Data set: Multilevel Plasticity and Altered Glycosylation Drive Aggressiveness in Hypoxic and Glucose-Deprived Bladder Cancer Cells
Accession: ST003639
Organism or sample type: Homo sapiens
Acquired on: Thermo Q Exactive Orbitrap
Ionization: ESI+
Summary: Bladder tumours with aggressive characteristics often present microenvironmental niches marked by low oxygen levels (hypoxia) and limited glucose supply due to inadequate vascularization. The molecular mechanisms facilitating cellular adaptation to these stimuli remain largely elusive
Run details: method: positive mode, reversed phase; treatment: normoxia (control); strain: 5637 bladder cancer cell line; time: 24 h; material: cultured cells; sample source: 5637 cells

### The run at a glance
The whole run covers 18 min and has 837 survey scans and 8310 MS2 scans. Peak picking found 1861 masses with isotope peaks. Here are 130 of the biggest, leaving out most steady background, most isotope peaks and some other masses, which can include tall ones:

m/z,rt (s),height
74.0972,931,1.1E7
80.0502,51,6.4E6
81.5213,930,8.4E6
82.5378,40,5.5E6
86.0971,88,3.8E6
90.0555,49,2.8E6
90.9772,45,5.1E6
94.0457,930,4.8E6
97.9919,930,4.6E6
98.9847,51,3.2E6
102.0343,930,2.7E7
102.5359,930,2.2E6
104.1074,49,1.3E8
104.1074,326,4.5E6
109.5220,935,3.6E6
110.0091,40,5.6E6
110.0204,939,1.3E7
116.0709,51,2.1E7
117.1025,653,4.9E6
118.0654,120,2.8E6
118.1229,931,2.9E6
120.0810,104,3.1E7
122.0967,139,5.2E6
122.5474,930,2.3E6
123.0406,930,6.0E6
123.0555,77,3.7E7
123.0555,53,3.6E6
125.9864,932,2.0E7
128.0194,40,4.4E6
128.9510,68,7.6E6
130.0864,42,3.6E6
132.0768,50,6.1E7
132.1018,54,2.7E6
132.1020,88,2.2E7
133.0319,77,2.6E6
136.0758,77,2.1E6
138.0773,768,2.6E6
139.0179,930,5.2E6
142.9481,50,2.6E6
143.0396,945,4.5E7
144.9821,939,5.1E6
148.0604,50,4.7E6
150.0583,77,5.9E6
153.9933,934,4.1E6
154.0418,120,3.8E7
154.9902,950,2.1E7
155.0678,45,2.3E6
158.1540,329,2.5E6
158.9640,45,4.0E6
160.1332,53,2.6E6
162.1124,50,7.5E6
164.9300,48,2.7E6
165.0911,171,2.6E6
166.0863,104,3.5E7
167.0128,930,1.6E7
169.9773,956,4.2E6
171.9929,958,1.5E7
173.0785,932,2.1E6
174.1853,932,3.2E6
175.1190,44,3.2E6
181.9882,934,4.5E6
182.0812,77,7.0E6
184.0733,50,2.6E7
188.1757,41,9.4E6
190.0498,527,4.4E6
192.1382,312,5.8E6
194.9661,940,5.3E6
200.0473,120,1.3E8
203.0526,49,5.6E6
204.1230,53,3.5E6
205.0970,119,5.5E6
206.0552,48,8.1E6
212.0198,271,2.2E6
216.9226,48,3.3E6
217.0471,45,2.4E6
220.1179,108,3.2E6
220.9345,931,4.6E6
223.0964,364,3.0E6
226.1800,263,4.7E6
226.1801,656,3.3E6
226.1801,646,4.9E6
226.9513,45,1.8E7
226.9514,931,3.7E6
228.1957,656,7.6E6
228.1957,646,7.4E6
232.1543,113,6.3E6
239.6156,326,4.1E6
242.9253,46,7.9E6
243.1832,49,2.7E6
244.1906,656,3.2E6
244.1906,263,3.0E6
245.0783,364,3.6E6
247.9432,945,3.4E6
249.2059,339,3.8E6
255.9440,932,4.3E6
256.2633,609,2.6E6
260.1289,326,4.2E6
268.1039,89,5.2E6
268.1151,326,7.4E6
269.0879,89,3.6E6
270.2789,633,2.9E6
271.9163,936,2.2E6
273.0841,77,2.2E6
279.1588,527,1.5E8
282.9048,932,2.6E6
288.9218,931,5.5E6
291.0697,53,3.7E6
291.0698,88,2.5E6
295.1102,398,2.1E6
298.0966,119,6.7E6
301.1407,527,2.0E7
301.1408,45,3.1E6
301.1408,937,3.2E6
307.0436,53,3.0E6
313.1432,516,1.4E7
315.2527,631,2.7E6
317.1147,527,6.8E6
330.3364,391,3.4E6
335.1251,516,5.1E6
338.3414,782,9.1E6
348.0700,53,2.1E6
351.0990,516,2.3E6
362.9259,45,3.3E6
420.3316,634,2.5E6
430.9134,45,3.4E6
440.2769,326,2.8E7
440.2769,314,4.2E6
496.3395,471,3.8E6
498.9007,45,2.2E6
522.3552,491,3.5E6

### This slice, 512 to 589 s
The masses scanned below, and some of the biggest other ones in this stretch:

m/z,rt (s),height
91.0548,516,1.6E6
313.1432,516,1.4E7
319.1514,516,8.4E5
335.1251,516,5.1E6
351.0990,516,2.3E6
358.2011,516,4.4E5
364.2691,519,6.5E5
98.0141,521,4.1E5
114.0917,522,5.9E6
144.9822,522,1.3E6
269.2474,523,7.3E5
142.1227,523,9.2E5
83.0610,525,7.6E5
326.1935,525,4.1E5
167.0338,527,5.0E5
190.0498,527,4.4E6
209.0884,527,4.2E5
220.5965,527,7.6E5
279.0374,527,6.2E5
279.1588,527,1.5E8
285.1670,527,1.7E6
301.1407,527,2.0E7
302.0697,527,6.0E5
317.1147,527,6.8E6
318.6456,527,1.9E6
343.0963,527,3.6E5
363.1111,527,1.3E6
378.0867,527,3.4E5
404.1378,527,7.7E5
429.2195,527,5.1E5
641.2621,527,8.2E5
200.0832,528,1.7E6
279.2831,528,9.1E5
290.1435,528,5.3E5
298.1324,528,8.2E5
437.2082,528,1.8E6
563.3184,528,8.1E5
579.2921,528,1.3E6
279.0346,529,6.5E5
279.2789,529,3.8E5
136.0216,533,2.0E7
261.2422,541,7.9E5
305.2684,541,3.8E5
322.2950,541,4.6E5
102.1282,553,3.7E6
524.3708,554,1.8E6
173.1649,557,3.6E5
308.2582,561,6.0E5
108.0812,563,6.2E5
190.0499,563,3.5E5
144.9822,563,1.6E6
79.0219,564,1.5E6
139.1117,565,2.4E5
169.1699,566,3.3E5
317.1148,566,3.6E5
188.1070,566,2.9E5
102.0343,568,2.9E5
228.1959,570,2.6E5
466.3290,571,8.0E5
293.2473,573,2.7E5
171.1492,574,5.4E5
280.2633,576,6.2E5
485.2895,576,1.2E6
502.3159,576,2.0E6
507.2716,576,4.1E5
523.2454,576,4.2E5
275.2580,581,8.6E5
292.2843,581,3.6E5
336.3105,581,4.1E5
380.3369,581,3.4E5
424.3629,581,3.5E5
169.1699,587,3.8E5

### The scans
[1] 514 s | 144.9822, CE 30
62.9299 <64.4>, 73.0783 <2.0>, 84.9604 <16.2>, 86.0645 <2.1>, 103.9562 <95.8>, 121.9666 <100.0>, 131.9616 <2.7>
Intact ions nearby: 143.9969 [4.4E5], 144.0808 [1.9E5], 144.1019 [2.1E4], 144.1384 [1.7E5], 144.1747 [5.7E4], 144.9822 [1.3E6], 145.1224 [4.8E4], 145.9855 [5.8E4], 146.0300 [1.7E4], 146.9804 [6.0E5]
Likely inorganic or metal-containing ion. (p = 0.80)

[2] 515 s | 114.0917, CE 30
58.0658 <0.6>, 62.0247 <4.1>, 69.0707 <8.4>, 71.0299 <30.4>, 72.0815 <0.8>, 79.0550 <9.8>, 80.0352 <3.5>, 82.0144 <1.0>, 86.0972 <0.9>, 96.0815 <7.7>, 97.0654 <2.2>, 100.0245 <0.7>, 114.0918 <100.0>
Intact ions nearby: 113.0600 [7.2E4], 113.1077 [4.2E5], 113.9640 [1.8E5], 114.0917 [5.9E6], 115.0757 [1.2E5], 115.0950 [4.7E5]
The ion is C6H12NO+.

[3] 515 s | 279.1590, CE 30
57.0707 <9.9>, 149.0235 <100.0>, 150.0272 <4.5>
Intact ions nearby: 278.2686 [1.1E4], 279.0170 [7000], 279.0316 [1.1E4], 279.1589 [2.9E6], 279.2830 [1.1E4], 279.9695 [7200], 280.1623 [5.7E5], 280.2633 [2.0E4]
Tentatively Dibutyl phthalate, CCCCOC(=O)c1ccccc1C(=O)OCCCC or a related isomer (C16H22O4, [M+H]+). (p = 0.68). Class: Benzene and substituted derivatives.
Annotated peaks: 57.0707 C4H9+; 149.0235 C8H5O3+

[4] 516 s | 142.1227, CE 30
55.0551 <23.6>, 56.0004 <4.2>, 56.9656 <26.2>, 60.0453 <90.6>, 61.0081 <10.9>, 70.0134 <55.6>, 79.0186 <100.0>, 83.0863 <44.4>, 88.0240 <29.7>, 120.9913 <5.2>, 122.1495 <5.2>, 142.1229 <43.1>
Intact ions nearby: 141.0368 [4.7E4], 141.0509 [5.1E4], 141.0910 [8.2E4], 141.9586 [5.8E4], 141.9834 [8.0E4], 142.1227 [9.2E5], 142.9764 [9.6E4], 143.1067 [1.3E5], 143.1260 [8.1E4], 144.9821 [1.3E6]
The ion is C8H16NO+.

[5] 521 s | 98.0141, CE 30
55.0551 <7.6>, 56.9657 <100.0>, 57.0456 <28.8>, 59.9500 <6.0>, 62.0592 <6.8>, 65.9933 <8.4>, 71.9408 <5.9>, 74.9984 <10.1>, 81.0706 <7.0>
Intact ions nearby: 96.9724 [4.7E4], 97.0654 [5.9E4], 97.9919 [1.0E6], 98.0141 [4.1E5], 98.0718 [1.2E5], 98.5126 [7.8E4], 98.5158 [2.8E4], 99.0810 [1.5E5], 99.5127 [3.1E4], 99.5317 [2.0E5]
Likely inorganic or metal-containing ion. This scan alone may not settle the call. (p = 0.78) The spectrum may be mixed.

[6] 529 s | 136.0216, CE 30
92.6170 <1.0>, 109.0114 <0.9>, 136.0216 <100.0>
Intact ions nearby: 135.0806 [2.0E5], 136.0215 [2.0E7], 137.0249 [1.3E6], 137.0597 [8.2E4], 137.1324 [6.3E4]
The ion is C7H6NS+. May be an in-source fragment.

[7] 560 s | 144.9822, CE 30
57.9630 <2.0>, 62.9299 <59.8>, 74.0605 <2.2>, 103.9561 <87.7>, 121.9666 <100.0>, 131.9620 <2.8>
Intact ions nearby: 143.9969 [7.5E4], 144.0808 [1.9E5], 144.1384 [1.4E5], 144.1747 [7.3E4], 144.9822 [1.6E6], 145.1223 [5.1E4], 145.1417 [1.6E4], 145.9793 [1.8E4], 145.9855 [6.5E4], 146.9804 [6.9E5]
Likely inorganic or metal-containing ion. (p = 0.80)

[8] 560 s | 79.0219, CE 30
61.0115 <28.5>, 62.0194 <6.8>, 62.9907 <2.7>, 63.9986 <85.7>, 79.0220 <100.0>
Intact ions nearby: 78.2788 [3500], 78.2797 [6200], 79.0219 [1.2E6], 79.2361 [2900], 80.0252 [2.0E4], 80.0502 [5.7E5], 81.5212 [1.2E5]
Tentative composition C2H7OS+. (p = 0.90).
Annotated peaks: 61.0115 C2H5S+ loss of H2O; 79.0220 precursor
Possible structures for C2H6OS [M+H]+ (probability): Dimethyl sulfoxide, C[S+](C)[O-], p=0.41; 2-Mercaptoethanol, OCCS, p=0.04; none of these, p=0.55

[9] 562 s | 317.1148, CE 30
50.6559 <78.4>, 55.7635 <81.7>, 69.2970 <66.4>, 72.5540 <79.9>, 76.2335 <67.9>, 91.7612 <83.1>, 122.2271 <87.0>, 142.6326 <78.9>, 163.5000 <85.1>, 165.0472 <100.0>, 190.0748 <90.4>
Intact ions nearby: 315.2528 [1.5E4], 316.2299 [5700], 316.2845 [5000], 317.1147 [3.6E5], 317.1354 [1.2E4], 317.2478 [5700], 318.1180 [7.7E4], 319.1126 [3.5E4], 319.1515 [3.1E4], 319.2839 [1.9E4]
The ion is C16H22KO4+. This ion alone may not settle the call. Much of the strong signal is not assigned to this ion.

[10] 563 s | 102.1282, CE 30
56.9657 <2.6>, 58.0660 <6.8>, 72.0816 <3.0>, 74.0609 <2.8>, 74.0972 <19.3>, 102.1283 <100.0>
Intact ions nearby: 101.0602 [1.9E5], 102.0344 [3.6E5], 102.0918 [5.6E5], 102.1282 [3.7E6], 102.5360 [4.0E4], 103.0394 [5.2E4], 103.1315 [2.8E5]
Likely formula C6H15N ([M+H]+, ion C6H16N+). (p = 0.75). Class: Organonitrogen compounds.
Annotated peaks: 58.0660 C3H8N+ loss of C3H8; 72.0816 C4H10N+ loss of C2H6; 74.0972 C4H12N+ loss of C2H4; 102.1283 precursor
Possible structures for C6H15N [M+H]+ (probability): Triethylamine, CCN(CC)CC, p=0.41; hexylamine, CCCCCCN, p=0.22; none of these, p=0.37

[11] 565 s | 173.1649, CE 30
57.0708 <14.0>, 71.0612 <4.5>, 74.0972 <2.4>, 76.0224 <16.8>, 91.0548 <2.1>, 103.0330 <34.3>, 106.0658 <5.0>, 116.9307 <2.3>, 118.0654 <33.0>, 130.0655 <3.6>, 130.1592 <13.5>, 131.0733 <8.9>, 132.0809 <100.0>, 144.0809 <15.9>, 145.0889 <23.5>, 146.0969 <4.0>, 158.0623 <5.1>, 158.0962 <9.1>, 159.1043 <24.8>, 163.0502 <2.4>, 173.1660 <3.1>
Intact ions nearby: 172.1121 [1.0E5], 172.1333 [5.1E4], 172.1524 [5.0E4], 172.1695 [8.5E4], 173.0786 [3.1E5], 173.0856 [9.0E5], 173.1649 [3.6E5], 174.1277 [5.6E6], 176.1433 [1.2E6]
Tentative composition C9H21N2O+. This spectrum alone may not be enough to confirm it. Much of the strong signal is not assigned to this ion. The spectrum may be mixed.

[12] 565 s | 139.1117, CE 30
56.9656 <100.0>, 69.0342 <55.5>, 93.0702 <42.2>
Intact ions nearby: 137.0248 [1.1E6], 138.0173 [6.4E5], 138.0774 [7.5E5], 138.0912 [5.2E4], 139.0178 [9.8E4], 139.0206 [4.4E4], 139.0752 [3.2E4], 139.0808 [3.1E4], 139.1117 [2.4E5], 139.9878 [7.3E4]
The ion is C9H15O+.

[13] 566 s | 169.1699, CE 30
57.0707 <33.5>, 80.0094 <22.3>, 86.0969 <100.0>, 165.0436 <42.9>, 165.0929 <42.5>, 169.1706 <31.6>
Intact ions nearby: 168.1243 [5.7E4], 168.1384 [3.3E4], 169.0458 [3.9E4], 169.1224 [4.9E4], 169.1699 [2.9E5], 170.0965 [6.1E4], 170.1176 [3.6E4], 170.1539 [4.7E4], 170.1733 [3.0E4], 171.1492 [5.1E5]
Likely formula C10H20N2 ([M+H]+, ion C10H21N2+). (p = 0.71).
Annotated peaks: 57.0707 C4H9+; 86.0969 C5H12N+ loss of C5H9N; 169.1706 precursor
Possible structures for C10H20N2 [M+H]+ (probability): 4-Piperidinopiperidine, C1CCN(C2CCNCC2)CC1, p=0.26; 3-methyl-2-[[methyl(propyl)amino]methyl]butanenitrile, CCCN(C)CC(C#N)C(C)C, p=0.06; 2-[(butan-2-ylamino)methyl]-3-methylbutanenitrile, CCC(C)NCC(C#N)C(C)C, p=0.04; none of these, p=0.64

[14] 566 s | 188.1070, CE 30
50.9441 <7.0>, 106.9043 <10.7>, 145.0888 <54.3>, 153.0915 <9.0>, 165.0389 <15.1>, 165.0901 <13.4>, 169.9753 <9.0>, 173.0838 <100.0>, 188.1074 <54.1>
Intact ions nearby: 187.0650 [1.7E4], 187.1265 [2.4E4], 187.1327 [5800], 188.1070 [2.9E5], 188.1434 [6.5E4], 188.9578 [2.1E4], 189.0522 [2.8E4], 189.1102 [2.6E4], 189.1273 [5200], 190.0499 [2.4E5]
The ion is C12H14NO+. This scan alone may not settle the call. (p = 0.95).
Annotated peaks: 145.0888 C10H11N+•; 173.0838 C11H11NO+•; 188.1074 precursor

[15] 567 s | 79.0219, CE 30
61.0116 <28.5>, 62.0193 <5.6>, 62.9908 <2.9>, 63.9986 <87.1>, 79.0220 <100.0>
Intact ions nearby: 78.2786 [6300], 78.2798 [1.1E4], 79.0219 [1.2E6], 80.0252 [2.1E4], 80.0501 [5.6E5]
Tentative composition C2H7OS+. (p = 0.90).
Annotated peaks: 61.0116 C2H5S+ loss of H2O; 79.0220 precursor
Possible structures for C2H6OS [M+H]+ (probability): Dimethyl sulfoxide, C[S+](C)[O-], p=0.41; 2-Mercaptoethanol, OCCS, p=0.04; none of these, p=0.55

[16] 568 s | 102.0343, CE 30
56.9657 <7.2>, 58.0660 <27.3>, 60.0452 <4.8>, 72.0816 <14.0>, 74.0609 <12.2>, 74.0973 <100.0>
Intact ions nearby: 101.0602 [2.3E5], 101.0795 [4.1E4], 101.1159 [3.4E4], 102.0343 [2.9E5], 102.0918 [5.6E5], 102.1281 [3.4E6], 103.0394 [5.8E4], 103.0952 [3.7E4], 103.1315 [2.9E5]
Not annotated. The spectrum may be mixed.

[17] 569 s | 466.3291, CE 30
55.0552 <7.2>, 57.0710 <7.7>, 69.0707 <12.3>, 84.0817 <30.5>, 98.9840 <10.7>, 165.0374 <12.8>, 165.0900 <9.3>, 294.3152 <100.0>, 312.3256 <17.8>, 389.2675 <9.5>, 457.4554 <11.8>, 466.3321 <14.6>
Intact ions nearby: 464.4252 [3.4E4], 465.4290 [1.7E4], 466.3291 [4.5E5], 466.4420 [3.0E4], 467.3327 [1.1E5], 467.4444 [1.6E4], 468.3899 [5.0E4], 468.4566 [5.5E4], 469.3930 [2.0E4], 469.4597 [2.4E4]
The ion is C23H49NO6P+. This scan alone may not settle the call.

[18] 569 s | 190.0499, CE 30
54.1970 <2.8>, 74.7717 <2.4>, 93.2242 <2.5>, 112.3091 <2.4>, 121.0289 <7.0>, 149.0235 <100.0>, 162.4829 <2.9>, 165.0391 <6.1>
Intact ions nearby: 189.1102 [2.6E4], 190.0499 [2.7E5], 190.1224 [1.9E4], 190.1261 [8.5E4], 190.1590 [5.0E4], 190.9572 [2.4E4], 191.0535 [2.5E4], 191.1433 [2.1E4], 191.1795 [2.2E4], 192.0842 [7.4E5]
Tentative composition C10H8NO3+. (p = 0.88).
Annotated peaks: 121.0289 C7H5O2+ loss of C3H3NO; 149.0235 C8H5O3+ loss of C2H3N

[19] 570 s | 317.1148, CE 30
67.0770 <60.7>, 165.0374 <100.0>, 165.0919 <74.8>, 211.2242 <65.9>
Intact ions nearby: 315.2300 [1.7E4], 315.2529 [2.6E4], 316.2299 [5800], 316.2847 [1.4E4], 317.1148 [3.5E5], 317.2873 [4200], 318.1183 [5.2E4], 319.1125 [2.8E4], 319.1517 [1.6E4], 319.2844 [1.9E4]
The ion is C16H22KO4+. This ion alone may not settle the call. Much of the strong signal is not assigned to this ion.

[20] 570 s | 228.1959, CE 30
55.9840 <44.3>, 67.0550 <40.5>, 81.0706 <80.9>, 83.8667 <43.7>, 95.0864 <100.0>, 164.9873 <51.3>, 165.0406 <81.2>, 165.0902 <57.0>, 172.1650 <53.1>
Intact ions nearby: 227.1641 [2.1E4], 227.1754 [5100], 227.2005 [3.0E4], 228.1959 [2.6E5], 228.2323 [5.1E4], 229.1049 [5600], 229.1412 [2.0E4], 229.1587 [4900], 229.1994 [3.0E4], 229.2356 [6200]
The ion is C13H26NO2+. Much of the strong signal is not assigned to this ion.

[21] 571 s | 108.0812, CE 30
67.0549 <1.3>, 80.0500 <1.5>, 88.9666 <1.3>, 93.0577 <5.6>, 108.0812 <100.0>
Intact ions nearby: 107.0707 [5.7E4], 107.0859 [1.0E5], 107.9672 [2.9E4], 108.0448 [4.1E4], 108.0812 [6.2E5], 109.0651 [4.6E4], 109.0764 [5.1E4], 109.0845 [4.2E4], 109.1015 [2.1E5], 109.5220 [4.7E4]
Likely formula C7H9N ([M+H]+, ion C7H10N+). (p = 0.88).
Annotated peaks: 67.0549 C5H7+ loss of C2H3N; 80.0500 C5H6N+ loss of C2H4; 93.0577 C6H7N+•; 108.0812 precursor
Possible structures for C7H9N [M+H]+ (probability): 3-ethylpyridine, CCc1cccnc1, p=0.37; N-Methylaniline, CNc1ccccc1, p=0.06; 4-Methylaniline, Cc1ccc(N)cc1, p=0.05; none of these, p=0.52

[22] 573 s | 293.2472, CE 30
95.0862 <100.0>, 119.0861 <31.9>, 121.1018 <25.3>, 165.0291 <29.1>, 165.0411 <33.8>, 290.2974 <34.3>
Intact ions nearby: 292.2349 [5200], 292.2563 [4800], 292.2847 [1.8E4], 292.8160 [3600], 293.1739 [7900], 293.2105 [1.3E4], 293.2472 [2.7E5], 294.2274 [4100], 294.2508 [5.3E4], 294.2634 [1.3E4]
Tentative composition C19H33O2+. (p = 0.73).
Annotated peaks: 95.0862 C7H11+; 119.0861 C9H11+; 121.1018 C9H13+
Possible structures for C19H32O2 [M+H]+ (probability): 5alpha-Androstane-11beta,17beta-diol, CC12CC(O)C3C(CCC4CCCCC43C)C1CCC2O, p=0.17; CC1CC2CC(O)CCC2C2CCC3(C)C(O)CCC3C12, p=0.04; none of these, p=0.79

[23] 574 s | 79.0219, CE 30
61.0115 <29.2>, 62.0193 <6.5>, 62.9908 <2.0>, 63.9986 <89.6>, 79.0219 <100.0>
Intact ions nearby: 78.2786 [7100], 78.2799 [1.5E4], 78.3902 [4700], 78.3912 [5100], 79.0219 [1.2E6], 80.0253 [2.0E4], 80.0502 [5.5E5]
Tentative composition C2H7OS+. (p = 0.90).
Annotated peaks: 61.0115 C2H5S+ loss of H2O; 79.0219 precursor
Possible structures for C2H6OS [M+H]+ (probability): Dimethyl sulfoxide, C[S+](C)[O-], p=0.41; 2-Mercaptoethanol, OCCS, p=0.04; none of these, p=0.55

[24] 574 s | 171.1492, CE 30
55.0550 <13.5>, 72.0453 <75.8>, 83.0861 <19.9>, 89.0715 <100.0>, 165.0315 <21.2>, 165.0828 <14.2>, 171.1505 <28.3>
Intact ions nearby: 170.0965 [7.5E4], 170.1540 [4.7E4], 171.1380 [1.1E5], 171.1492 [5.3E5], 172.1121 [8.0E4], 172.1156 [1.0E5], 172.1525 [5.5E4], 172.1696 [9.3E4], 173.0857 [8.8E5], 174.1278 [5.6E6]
Likely formula C9H18N2O ([M+H]+, ion C9H19N2O+). (p = 0.89).
Annotated peaks: 55.0550 C4H7+; 72.0453 C3H6NO+ loss of C6H13N; 83.0861 C6H11+ loss of C3H8N2O; 89.0715 C3H9N2O+ loss of C6H10; 171.1505 precursor
Possible structures for C9H18N2O [M+H]+ (probability): 3-Cyclohexyl-1,1-dimethylurea, CN(C)C(=O)NC1CCCCC1, p=0.17; none of these, p=0.83

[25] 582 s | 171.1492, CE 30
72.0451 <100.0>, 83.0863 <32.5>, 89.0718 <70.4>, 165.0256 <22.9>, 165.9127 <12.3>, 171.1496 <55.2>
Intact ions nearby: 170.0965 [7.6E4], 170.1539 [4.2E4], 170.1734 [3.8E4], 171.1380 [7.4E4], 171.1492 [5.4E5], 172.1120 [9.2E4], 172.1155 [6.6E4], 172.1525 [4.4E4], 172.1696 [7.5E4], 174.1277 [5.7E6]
Likely formula C9H18N2O ([M+H]+, ion C9H19N2O+). (p = 0.91).
Annotated peaks: 72.0451 C3H6NO+ loss of C6H13N; 83.0863 C6H11+ loss of C3H8N2O; 89.0718 C3H9N2O+ loss of C6H10; 171.1496 precursor
Possible structures for C9H18N2O [M+H]+ (probability): 3-Cyclohexyl-1,1-dimethylurea, CN(C)C(=O)NC1CCCCC1, p=0.43; none of these, p=0.57

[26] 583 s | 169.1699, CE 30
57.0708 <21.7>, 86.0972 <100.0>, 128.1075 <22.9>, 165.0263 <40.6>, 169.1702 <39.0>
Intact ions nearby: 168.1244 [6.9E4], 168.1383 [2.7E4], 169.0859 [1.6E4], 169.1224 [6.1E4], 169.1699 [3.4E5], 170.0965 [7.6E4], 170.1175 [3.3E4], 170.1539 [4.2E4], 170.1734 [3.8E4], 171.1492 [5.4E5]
The ion is C10H21N2+. (p = 0.92).
Annotated peaks: 57.0708 C4H9+; 86.0972 C5H12N+ loss of C5H9N; 169.1702 precursor
Possible structures for C10H20N2 [M+H]+ (probability): 3-(methylamino)-2-propan-2-ylhexanenitrile, CCCC(NC)C(C#N)C(C)C, p=0.16; 4-Piperidinopiperidine, C1CCN(C2CCNCC2)CC1, p=0.10; none of these, p=0.74

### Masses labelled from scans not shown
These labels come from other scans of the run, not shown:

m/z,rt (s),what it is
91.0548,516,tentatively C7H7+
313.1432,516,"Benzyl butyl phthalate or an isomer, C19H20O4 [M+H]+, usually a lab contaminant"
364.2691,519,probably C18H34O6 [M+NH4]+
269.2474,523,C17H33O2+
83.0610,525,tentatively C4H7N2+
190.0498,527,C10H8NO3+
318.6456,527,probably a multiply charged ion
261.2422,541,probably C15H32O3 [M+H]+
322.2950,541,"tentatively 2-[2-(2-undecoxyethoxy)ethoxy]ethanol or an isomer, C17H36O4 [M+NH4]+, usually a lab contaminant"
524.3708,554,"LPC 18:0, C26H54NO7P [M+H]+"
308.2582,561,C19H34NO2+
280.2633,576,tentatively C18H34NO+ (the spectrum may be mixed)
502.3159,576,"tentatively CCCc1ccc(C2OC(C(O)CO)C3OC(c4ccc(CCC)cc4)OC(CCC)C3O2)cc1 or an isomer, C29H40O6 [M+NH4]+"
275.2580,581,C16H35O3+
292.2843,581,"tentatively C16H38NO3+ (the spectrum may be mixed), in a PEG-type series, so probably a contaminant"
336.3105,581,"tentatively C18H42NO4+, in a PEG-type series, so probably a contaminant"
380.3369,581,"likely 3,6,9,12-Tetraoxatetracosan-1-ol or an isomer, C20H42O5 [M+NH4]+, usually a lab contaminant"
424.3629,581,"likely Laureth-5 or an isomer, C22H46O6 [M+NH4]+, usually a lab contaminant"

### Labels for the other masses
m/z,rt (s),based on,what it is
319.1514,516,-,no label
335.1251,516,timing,"probably [M+Na]+ of the molecule that gives 313.1432 (Benzyl butyl phthalate or an isomer), usually a lab contaminant"
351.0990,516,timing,"probably [M+K]+ of the molecule that gives 313.1432 (Benzyl butyl phthalate or an isomer), usually a lab contaminant"
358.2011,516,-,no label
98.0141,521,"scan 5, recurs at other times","probably an inorganic or metal-containing ion (perhaps background, or a peak's tail)"
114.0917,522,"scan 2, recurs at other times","probably C6H12NO+ (perhaps background, or a peak's tail)"
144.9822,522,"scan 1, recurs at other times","probably an inorganic or metal-containing ion (perhaps background, or a peak's tail)"
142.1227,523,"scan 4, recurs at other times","probably C8H16NO+ (perhaps background, or a peak's tail)"
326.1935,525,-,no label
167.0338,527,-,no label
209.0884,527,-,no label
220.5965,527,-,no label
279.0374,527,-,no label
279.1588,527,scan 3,"tentatively Dibutyl phthalate or an isomer, C16H22O4 [M+H]+, usually a lab contaminant"
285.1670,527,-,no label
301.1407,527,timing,"probably [M+Na]+ of the molecule that gives 279.1588 (tentatively Dibutyl phthalate or an isomer), usually a lab contaminant"
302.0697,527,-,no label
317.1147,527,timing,"probably [M+K]+ of the molecule that gives 279.1588 (tentatively Dibutyl phthalate or an isomer), usually a lab contaminant"
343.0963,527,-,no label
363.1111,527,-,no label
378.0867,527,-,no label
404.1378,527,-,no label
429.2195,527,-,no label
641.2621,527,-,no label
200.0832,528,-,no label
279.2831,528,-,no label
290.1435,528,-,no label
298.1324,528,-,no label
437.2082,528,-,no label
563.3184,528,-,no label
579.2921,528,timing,"probably [2M+Na]+ of the molecule that gives 279.1588 (tentatively Dibutyl phthalate or an isomer), usually a lab contaminant"
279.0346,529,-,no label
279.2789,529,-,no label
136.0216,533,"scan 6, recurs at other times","probably C7H6NS+ (perhaps background, or a peak's tail)"
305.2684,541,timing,"probably [M+H]+ of the molecule that gives 322.2950 (tentatively 2-[2-(2-undecoxyethoxy)ethoxy]ethanol or an isomer), usually a lab contaminant"
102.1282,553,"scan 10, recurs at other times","probably C6H15N [M+H]+ (perhaps background, or a peak's tail)"
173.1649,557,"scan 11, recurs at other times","tentatively C9H21N2O+ (the spectrum may be mixed) (perhaps background, or a peak's tail)"
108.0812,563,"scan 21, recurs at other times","probably C7H9N [M+H]+ (perhaps background, or a peak's tail)"
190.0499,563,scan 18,tentatively C10H8NO3+
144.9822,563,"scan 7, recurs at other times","probably an inorganic or metal-containing ion (perhaps background, or a peak's tail)"
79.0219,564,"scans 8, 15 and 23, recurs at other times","tentatively C2H7OS+ (perhaps background, or a peak's tail)"
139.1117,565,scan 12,probably C9H15O+
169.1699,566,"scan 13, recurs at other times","probably C10H20N2 [M+H]+ (perhaps background, or a peak's tail)"
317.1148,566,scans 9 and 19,probably C16H22KO4+ (the spectrum may be mixed)
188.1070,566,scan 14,probably C12H14NO+
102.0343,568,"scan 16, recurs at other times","no label (perhaps background, or a peak's tail)"
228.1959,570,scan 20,probably C13H26NO2+ (the spectrum may be mixed)
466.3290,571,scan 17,probably C23H49NO6P+
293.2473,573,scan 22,tentatively C19H33O2+
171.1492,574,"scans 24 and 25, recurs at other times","probably C9H18N2O [M+H]+ (perhaps background, or a peak's tail)"
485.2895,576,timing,probably [M+H]+ of the molecule that gives 502.3159 (C29H40O6)
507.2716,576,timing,probably [M+Na]+ of the molecule that gives 502.3159 (C29H40O6)
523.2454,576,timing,probably [M+K]+ of the molecule that gives 502.3159 (C29H40O6)
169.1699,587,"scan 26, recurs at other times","C10H21N2+ (perhaps background, or a peak's tail)"

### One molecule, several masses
- At 516 s, 3 masses probably come from one molecule, Benzyl butyl phthalate or an isomer (C19H20O4), usually a lab contaminant: 313.1432 [M+H]+, 335.1251 [M+Na]+ and 351.0990 [M+K]+.
- At 527 s, 4 masses probably come from one molecule, tentatively Dibutyl phthalate or an isomer (C16H22O4), usually a lab contaminant: 279.1588 [M+H]+, 301.1407 [M+Na]+, 317.1147 [M+K]+ and 579.2921 [2M+Na]+.
- At 541 s, 2 masses probably come from one molecule, tentatively 2-[2-(2-undecoxyethoxy)ethoxy]ethanol or an isomer (C17H36O4), usually a lab contaminant: 322.2950 [M+NH4]+ and 305.2684 [M+H]+.
- At 576 s, 4 masses probably come from one molecule, tentatively CCCc1ccc(C2OC(C(O)CO)C3OC(c4ccc(CCC)cc4)OC(CCC)C3O2)cc1 or an isomer (C29H40O6): 502.3159 [M+NH4]+, 485.2895 [M+H]+, 507.2716 [M+Na]+ and 523.2454 [M+K]+.